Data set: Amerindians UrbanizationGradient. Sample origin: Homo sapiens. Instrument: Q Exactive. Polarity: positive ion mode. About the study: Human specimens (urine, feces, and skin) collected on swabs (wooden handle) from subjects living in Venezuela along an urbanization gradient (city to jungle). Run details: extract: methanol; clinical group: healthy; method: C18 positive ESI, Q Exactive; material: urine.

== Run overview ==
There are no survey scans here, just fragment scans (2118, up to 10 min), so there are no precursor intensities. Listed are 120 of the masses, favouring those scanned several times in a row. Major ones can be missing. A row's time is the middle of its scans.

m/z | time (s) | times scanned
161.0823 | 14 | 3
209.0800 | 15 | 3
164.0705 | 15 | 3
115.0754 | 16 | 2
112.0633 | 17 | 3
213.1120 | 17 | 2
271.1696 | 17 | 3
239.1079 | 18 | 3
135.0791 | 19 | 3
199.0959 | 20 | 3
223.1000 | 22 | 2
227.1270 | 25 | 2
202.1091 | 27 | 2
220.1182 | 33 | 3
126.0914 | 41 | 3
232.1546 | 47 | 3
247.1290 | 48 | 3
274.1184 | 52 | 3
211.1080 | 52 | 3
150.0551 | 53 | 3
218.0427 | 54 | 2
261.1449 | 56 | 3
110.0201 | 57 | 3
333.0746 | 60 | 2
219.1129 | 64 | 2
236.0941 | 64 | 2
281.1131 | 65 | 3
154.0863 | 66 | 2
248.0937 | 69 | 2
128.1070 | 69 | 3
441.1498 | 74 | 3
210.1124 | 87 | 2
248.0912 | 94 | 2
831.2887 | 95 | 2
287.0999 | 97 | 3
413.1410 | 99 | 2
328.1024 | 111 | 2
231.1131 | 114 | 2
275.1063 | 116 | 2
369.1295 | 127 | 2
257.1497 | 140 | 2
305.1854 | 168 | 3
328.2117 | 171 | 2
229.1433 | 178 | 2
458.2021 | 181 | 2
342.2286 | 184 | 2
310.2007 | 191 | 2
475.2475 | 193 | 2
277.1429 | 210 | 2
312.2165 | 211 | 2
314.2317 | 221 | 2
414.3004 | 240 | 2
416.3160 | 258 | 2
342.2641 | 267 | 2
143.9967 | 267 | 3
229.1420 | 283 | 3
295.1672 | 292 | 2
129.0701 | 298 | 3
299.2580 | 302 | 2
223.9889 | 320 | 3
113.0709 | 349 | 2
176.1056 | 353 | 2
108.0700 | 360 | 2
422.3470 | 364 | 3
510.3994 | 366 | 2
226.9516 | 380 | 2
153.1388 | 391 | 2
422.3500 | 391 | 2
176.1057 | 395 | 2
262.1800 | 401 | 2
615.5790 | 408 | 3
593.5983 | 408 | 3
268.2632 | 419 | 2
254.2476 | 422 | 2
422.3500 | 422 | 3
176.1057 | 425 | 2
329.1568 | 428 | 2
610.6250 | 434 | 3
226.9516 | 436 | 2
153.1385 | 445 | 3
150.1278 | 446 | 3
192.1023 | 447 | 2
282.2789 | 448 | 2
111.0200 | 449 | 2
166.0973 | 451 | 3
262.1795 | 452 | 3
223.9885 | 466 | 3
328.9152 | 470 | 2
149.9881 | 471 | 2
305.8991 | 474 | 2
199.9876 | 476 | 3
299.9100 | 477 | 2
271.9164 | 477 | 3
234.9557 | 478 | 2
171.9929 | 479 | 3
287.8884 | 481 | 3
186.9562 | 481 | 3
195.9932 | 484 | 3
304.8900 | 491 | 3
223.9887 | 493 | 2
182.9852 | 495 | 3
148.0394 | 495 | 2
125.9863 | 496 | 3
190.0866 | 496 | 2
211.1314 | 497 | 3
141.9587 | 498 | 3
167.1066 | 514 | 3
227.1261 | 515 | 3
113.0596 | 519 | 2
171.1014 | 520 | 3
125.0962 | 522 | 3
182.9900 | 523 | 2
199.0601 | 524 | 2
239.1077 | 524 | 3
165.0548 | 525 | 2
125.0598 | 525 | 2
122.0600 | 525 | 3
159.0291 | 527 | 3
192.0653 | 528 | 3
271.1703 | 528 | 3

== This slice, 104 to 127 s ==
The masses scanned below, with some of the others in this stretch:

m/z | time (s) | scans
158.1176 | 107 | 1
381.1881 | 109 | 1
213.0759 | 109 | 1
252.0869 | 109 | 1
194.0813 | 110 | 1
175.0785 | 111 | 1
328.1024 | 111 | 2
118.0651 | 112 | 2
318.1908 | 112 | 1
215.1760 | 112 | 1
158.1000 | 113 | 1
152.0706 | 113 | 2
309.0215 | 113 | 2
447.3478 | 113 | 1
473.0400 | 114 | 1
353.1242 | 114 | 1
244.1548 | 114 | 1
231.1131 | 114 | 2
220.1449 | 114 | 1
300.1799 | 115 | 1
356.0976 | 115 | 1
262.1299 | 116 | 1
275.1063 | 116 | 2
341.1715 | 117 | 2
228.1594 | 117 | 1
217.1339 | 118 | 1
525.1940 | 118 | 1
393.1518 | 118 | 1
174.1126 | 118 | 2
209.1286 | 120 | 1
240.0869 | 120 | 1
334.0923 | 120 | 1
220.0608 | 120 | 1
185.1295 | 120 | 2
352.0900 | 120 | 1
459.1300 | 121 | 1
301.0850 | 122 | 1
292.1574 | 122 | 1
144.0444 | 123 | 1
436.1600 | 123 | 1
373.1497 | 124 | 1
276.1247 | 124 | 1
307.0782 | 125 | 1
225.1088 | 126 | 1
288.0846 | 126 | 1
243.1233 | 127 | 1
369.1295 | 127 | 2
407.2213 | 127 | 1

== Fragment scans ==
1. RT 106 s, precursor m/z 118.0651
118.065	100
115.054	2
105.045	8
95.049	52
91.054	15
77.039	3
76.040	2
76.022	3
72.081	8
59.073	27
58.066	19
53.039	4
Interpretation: The ion is C8H8N+.

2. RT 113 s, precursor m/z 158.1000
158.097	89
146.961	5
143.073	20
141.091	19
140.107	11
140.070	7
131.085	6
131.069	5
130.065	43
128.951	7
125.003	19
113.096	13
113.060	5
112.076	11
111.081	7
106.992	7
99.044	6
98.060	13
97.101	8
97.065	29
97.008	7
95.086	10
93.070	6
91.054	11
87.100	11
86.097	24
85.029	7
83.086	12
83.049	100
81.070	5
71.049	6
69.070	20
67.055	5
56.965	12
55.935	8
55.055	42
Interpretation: By mass alone: 97.101 C7H13+, 95.086 C7H11+, 86.097 C5H12N+, 83.086 C6H11+, 69.070 C5H9+, 55.055 C4H7+. Commonly read as 86.097 (leucine or isoleucine immonium), though other structures fit.

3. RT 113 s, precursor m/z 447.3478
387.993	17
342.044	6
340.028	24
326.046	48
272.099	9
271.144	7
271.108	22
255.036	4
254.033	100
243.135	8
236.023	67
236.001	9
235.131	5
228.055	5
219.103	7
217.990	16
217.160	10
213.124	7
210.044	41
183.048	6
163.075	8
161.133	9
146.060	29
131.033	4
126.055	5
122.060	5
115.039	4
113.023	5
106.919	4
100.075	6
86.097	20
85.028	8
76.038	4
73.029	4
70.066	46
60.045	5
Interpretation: By mass alone: 161.133 C12H17+, 86.097 C5H12N+, 85.028 C4H5O2+, 70.066 C4H8N+. Commonly read as 86.097 (leucine or isoleucine immonium), 70.066 (proline immonium), though other structures fit.

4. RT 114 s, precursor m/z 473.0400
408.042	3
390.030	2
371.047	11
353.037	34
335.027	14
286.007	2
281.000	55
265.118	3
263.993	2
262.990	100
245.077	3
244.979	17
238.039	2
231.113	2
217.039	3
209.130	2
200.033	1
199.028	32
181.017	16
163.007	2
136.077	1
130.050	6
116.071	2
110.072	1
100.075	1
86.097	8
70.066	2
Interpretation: By mass alone: 130.050 C5H8NO3+, 86.097 C5H12N+.

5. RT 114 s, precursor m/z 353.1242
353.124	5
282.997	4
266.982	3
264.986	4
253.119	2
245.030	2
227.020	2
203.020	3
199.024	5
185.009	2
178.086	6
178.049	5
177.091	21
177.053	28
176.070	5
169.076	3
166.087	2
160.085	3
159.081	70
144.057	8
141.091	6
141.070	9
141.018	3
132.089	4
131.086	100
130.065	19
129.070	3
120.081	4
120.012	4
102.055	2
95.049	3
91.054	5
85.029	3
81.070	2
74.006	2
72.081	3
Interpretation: Formula candidates: C18H17N4O4+, score 0.54. Top candidate: [M+H]+ of C18H16N4O4. If C18H17N4O4+: fragment formulas: 178.086 C10H12NO2+, 178.049 C9H8NO3+, 177.091 C11H13O2+, 176.070 C10H10NO2+, 159.081 C11H11O+, 141.070 C11H9+, 131.086 C10H11+, 130.065 C9H8N+, 120.081 C8H10N+, 91.054 C7H7+.

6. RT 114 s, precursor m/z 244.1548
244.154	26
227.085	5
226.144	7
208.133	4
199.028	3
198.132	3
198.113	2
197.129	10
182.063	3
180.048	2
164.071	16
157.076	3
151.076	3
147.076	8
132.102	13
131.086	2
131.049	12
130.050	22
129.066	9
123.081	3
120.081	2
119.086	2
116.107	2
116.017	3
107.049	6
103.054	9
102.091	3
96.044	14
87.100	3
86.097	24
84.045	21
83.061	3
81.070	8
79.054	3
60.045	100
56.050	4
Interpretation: Tentative composition C12H22NO4+. (p = 0.78).
Peak formulas, by exact mass: 244.154 precursor | 226.144 C12H20NO3+ (H2O lost) | 208.133 C12H18NO2+ (2 H2O lost) | 164.071 C9H10NO2+ | 132.102 C6H14NO2+ | 131.049 C9H7O+ | 130.050 C5H8NO3+ | 107.049 C7H7O+ | 103.054 C8H7+ | 96.044 C5H6NO+ | 86.097 C5H12N+ | 84.045 C4H6NO+ | 81.070 C6H9+ | 60.045 C2H6NO+

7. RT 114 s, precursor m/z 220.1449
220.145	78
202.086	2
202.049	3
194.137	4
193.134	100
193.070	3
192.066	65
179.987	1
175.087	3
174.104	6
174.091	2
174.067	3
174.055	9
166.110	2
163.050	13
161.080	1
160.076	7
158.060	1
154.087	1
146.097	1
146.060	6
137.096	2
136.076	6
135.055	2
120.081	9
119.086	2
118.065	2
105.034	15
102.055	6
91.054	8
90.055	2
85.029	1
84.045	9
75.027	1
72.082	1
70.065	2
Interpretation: Mass differences fit HCN to 193.134. By mass alone: 136.076 C8H10NO+, 120.081 C8H10N+, 91.054 C7H7+, 84.045 C4H6NO+.

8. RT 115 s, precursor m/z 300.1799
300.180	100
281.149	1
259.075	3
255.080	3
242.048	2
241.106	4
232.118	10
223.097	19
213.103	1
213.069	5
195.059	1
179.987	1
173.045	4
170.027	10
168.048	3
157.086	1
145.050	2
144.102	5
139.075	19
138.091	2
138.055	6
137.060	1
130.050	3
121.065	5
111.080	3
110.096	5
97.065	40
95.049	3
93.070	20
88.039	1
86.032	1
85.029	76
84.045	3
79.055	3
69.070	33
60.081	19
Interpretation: Fragments are those of a acylcarnitine. Mass fits CAR 8:2;O, C15H25NO5, as [M+H]+.
Peak formulas, by exact mass: 300.180 precursor | 232.118 C10H18NO5+ (C5H8 lost) | 223.097 C12H15O4+ | 173.045 C7H9O5+ | 144.102 C7H14NO2+ | 139.075 C8H11O2+ | 138.055 C7H8NO2+ | 130.050 C5H8NO3+ | 121.065 C8H9O+ | 110.096 C7H12N+ | 97.065 C6H9O+ | 93.070 C7H9+ | 85.029 C4H5O2+ | 69.070 C5H9+ | 60.081 C3H10N+

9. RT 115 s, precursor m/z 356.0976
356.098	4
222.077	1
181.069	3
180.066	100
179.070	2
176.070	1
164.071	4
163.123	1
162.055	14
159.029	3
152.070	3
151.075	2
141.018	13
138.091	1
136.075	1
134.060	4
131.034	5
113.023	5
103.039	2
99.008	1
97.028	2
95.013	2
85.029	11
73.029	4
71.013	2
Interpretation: The ion is C15H18NO9+. (p = 1.00).
Peak formulas, by exact mass: 356.098 precursor | 180.066 C9H10NO3+ | 162.055 C9H8NO2+ | 141.018 C6H5O4+ | 134.060 C8H8NO+ | 131.034 C5H7O4+ | 113.023 C5H5O3+ | 85.029 C4H5O2+ | 73.029 C3H5O2+

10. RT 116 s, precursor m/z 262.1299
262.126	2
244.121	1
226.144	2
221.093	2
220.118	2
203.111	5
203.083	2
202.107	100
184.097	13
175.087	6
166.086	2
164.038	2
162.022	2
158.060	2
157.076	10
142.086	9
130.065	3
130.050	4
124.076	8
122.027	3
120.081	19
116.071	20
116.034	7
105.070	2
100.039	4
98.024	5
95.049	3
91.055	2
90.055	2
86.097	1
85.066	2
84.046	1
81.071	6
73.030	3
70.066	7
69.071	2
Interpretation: Ion C11H20NO6+, likely [M+H]+ of C11H19NO6; structure open. (p = 0.97).
Peak formulas, by exact mass: 262.126 precursor | 202.107 C9H16NO4+ (C2H4O2 lost) | 184.097 C9H14NO3+ (C2H6O3 lost) | 142.086 C7H12NO2+ | 130.050 C5H8NO3+ | 124.076 C7H10NO+ | 120.081 C8H10N+ | 116.071 C5H10NO2+ | 116.034 C4H6NO3+ | 98.024 C4H4NO2+
Possible structures for C11H19NO6 [M+H]+ (probability): CC(=O)OCC(C)(C)C(O)C(=O)NCCC(=O)O (in silico): 12% | CC(=O)OC(=O)CCNC(=O)C(O)C(C)(C)CO: 5% | none of these: 83%

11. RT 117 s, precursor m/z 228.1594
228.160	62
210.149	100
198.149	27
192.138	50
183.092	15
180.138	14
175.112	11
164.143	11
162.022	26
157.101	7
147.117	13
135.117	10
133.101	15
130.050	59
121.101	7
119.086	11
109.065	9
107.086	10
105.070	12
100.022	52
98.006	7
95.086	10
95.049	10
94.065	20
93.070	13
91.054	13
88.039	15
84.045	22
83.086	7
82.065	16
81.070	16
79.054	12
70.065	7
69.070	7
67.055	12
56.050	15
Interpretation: The ion is C12H22NO3+. (p = 1.00).
Peak formulas, by exact mass: 228.160 precursor | 210.149 C12H20NO2+ (H2O lost) | 198.149 C11H20NO2+ (CH2O lost) | 192.138 C12H18NO+ (2 H2O lost) | 180.138 C11H18NO+ (CH4O2 lost) | 175.112 C12H15O+ (2 H2O + NH3 lost) | 164.143 C11H18N+ (CH2O2 + H2O lost) | 157.101 C12H13+ | 147.117 C11H15+ | 135.117 C10H15+ (C2H7NO3 lost) | 133.101 C10H13+ | 130.050 C5H8NO3+ (C7H14 lost) | 121.101 C9H13+ | 119.086 C9H11+ | 109.065 C7H9O+ | 107.086 C8H11+ | 105.070 C8H9+ | 95.086 C7H11+ | 95.049 C6H7O+ | 94.065 C6H8N+ | 93.070 C7H9+ | 91.054 C7H7+ | 88.039 C3H6NO2+ | 84.045 C4H6NO+ | 83.086 C6H11+ | 82.065 C5H8N+ | 81.070 C6H9+ | 79.054 C6H7+ | 70.065 C4H8N+ | 69.070 C5H9+ | 67.055 C5H7+ | 56.050 C3H6N+

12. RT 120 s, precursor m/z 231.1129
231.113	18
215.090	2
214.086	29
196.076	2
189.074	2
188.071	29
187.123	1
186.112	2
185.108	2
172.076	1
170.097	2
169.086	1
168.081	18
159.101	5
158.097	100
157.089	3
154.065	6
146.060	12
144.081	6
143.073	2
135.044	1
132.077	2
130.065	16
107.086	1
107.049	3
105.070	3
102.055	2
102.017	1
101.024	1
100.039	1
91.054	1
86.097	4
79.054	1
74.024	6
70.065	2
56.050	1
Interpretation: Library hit: Tetrahydroharman-3-carboxylic acid; C13H14N2O2; [M+H]+; c12ccccc1c1c([nH]2)C(C)NC(C(=O)O)C1.
Peak formulas, by exact mass: 231.113 precursor | 214.086 C13H12NO2+ (NH3 lost) | 196.076 C13H10NO+ (H2O + NH3 lost) | 188.071 C11H10NO2+ (C2H5N lost) | 187.123 C12H15N2+ (CO2 lost) | 185.108 C12H13N2+ (CH2O2 lost) | 172.076 C11H10NO+ (C2H5NO lost) | 170.097 C12H12N+ (CH3NO2 lost) | 168.081 C12H10N+ (CH5NO2 lost) | 158.097 C11H12N+ (C2H3NO2 lost) | 154.065 C11H8N+ (C2H7NO2 lost) | 146.060 C9H8NO+ (C4H7NO lost) | 144.081 C10H10N+ (C3H5NO2 lost) | 130.065 C9H8N+ indolylmethyl (quinolinium) | 102.055 C4H8NO2+ | 74.024 C2H4NO2+ | 56.050 C3H6N+

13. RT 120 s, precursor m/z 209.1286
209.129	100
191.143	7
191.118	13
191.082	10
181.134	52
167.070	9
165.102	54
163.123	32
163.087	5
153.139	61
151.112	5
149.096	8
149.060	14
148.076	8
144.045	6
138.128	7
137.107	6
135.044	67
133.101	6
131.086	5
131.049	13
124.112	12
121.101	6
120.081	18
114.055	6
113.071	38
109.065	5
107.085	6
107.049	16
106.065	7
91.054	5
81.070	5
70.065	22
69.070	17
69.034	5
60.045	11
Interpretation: Tentative composition C11H17N2O2+. (p = 0.78).
Peak formulas, by exact mass: 209.129 precursor | 191.118 C11H15N2O+ (H2O lost) | 181.134 C10H17N2O+ (CO lost) | 165.102 C9H13N2O+ (C2H4O lost) | 163.123 C10H15N2+ (CH2O2 lost) | 163.087 C9H11N2O+ (C2H6O lost) | 153.139 C9H17N2+ (C2O2 lost) | 151.112 C10H15O+ (CH2N2O lost) | 149.096 C10H13O+ (CH4N2O lost) | 149.060 C9H9O2+ (C2H8N2 lost) | 148.076 C9H10NO+ (C2H7NO lost) | 138.128 C9H16N+ (C2HNO2 lost) | 137.107 C8H13N2+ (C3H4O2 lost) | 135.044 C8H7O2+ (C3H10N2 lost) | 133.101 C10H13+ (CH4N2O2 lost) | 131.086 C10H11+ (CH6N2O2 lost) | 131.049 C9H7O+ | 124.112 C8H14N+ (C3H3NO2 lost) | 121.101 C9H13+ (C2H4N2O2 lost) | 120.081 C8H10N+ (C3H7NO2 lost) | 114.055 C5H8NO2+ (C6H9N lost) | 113.071 C5H9N2O+ (C6H8O lost) | 109.065 C7H9O+ | 107.085 C8H11+ | 107.049 C7H7O+ | 106.065 C7H8N+ | 91.054 C7H7+ | 81.070 C6H9+ | 70.065 C4H8N+ | 69.070 C5H9+ | 69.034 C4H5O+ | 60.045 C2H6NO+

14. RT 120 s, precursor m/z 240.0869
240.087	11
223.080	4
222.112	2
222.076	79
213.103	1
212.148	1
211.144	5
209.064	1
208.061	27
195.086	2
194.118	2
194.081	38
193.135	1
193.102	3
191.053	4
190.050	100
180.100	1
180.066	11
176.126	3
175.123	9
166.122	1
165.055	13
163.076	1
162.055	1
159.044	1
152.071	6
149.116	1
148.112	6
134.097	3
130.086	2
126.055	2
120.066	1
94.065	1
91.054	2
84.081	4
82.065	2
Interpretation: The ion is C11H14NO5+. (p = 1.00).
Peak formulas, by exact mass: 240.087 precursor | 222.076 C11H12NO4+ (H2O lost) | 208.061 C10H10NO4+ (CH4O lost) | 194.081 C10H12NO3+ (CH2O2 lost) | 190.050 C10H8NO3+ | 180.066 C9H10NO3+ (C2H4O2 lost) | 165.055 C9H9O3+ (C2H5NO2 lost) | 152.071 C8H10NO2+ (C3H4O3 lost)

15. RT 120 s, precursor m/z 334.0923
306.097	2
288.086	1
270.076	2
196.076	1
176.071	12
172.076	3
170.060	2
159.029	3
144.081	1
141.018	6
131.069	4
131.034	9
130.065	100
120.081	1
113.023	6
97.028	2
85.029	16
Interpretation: The ion is C16H16NO7+. (p = 0.99).
Peak formulas, by exact mass: 176.071 C10H10NO2+ | 141.018 C6H5O4+ | 131.034 C5H7O4+ | 130.065 C9H8N+ | 113.023 C5H5O3+ | 85.029 C4H5O2+
Possible structures for C16H17NO8 [M+H-H2O]+ (probability): Indolylacetylglucuronide, O=C(Cc1c[nH]c2ccccc12)OC1OC(C(=O)O)C(O)C(O)C1O: 7% | O=C(O)Cc1cn(C2OC(C(=O)O)C(O)C(O)C2O)c2ccccc12 (in silico): 4% | none of these: 89%

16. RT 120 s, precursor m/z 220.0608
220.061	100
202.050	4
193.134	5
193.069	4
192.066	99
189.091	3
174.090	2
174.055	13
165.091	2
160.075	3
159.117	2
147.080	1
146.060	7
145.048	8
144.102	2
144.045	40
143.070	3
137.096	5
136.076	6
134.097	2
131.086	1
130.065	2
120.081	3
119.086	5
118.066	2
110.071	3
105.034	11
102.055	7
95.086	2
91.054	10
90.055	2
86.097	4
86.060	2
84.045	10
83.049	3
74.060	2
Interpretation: Ion C11H10NO4+, likely [M+H]+ of C11H9NO4; structure open. (p = 0.88).
Peak formulas, by exact mass: 220.061 precursor | 192.066 C10H10NO3+ (CO lost) | 174.055 C10H8NO2+ (CH2O2 lost) | 146.060 C9H8NO+ (C2H2O3 lost) | 144.045 C9H6NO+ (C2H4O3 lost) | 136.076 C8H10NO+ (C3O3 lost) | 105.034 C7H5O+ | 91.054 C7H7+ | 84.045 C4H6NO+
Possible structures for C11H9NO4 [M+H]+ (probability): 4-hydroxy-8-methoxyquinoline-2-carboxylic acid, COc1cccc2c(O)cc(C(=O)O)nc12: 15% | COc1cc(C(=O)O)nc2c(O)cccc12: 9% | none of these: 76%

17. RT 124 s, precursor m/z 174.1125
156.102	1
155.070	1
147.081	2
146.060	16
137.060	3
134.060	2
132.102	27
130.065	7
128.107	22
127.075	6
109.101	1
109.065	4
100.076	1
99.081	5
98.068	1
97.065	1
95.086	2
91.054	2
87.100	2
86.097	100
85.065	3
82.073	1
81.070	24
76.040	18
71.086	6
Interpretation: Ion C8H16NO3+, likely [M+H]+ of C8H15NO3; structure open. (p = 0.98). Class: Carboxylic acids and derivatives.
Peak formulas, by exact mass: 132.102 C6H14NO2+ (C2H2O lost) | 128.107 C7H14NO+ (CH2O2 lost) | 127.075 C7H11O2+ (CH5NO lost) | 109.065 C7H9O+ | 99.081 C6H11O+ (C2H5NO2 lost) | 86.097 C5H12N+ (C3H4O3 lost) | 81.070 C6H9+ (C2H7NO3 lost) | 76.040 C2H6NO2+ (C6H10O lost) | 71.086 C5H11+
Possible structures for C8H15NO3 [M+H]+ (probability): N-acetyl-d-norleucine, CCCCC(NC(C)=O)C(=O)O: 7% | N-acetyl-l-leucine, CC(=O)NC(CC(C)C)C(=O)O: 4% | none of these: 89%

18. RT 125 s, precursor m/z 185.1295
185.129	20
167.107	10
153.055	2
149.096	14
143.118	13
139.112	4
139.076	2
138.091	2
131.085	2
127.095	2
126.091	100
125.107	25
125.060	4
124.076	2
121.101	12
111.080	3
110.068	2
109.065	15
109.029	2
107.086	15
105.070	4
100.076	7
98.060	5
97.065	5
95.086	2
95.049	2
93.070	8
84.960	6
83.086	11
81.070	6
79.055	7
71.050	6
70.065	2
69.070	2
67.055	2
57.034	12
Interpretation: Ion C9H17N2O2+, likely [M+H]+ of C9H16N2O2; structure open. (p = 0.80).
Peak formulas, by exact mass: 185.129 precursor | 143.118 C7H15N2O+ (C2H2O lost) | 126.091 C7H12NO+ (C2H5NO lost) | 125.107 C7H13N2+ (C2H4O2 lost) | 109.065 C7H9O+ (C2H8N2O lost) | 107.086 C8H11+ (CH6N2O2 lost) | 100.076 C5H10NO+ (C4H7NO lost) | 98.060 C5H8NO+ (C4H9NO lost) | 97.065 C6H9O+ (C3H8N2O lost) | 93.070 C7H9+ (C2H8N2O2 lost) | 83.086 C6H11+ | 81.070 C6H9+ | 79.055 C6H7+ | 71.050 C4H7O+ | 57.034 C3H5O+
Possible structures for C9H16N2O2 [M+H]+ (probability): N-[3-(2-oxopyrrolidin-1-yl)propyl]acetamide, CC(=O)NCCCN1CCCC1=O: 35% | none of these: 65%

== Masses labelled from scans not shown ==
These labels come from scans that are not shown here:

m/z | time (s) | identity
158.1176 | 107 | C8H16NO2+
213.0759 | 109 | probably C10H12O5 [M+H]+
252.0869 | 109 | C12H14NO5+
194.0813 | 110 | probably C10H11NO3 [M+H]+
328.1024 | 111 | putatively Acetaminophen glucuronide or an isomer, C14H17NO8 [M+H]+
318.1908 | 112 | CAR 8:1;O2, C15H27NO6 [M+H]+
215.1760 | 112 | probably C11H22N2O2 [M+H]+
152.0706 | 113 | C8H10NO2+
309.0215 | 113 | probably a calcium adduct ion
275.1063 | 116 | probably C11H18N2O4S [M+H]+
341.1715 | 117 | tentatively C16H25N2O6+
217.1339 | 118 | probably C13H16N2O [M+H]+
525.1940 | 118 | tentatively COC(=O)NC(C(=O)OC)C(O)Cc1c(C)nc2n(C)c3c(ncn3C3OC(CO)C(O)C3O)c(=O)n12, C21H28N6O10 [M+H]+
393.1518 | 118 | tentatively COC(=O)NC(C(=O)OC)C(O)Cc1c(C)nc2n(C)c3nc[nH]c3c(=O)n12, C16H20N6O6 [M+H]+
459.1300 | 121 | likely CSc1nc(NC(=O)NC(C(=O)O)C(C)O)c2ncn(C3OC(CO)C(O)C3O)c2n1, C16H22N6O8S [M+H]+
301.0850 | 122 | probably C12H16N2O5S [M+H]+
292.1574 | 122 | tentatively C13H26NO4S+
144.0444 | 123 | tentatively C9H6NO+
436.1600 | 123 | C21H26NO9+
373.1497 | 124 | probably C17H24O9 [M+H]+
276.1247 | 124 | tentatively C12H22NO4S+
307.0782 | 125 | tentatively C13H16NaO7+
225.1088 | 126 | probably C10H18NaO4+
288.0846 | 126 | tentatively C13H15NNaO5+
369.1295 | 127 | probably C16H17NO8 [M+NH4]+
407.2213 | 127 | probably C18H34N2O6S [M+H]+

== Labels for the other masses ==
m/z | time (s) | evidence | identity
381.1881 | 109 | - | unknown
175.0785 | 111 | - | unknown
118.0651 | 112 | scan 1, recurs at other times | probably C8H8N+ (perhaps background, or a peak's tail)
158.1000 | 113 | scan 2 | unknown
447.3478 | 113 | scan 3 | unknown
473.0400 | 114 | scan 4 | unknown
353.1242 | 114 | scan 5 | unknown
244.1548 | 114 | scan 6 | tentatively C12H22NO4+
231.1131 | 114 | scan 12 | putatively Tetrahydroharman-3-carboxylic acid, C13H14N2O2 [M+H]+
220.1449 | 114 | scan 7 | unknown
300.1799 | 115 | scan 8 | CAR 8:2;O, C15H25NO5 [M+H]+
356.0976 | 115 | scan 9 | C15H18NO9+
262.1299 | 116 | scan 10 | probably C11H19NO6 [M+H]+
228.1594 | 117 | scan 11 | C12H22NO3+
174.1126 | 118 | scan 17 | probably C8H15NO3 [M+H]+
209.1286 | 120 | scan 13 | tentatively C11H17N2O2+
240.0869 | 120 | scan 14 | C11H14NO5+
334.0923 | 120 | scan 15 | C16H16NO7+
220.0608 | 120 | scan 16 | probably C11H9NO4 [M+H]+
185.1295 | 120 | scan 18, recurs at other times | probably C9H16N2O2 [M+H]+ (perhaps background, or a peak's tail)
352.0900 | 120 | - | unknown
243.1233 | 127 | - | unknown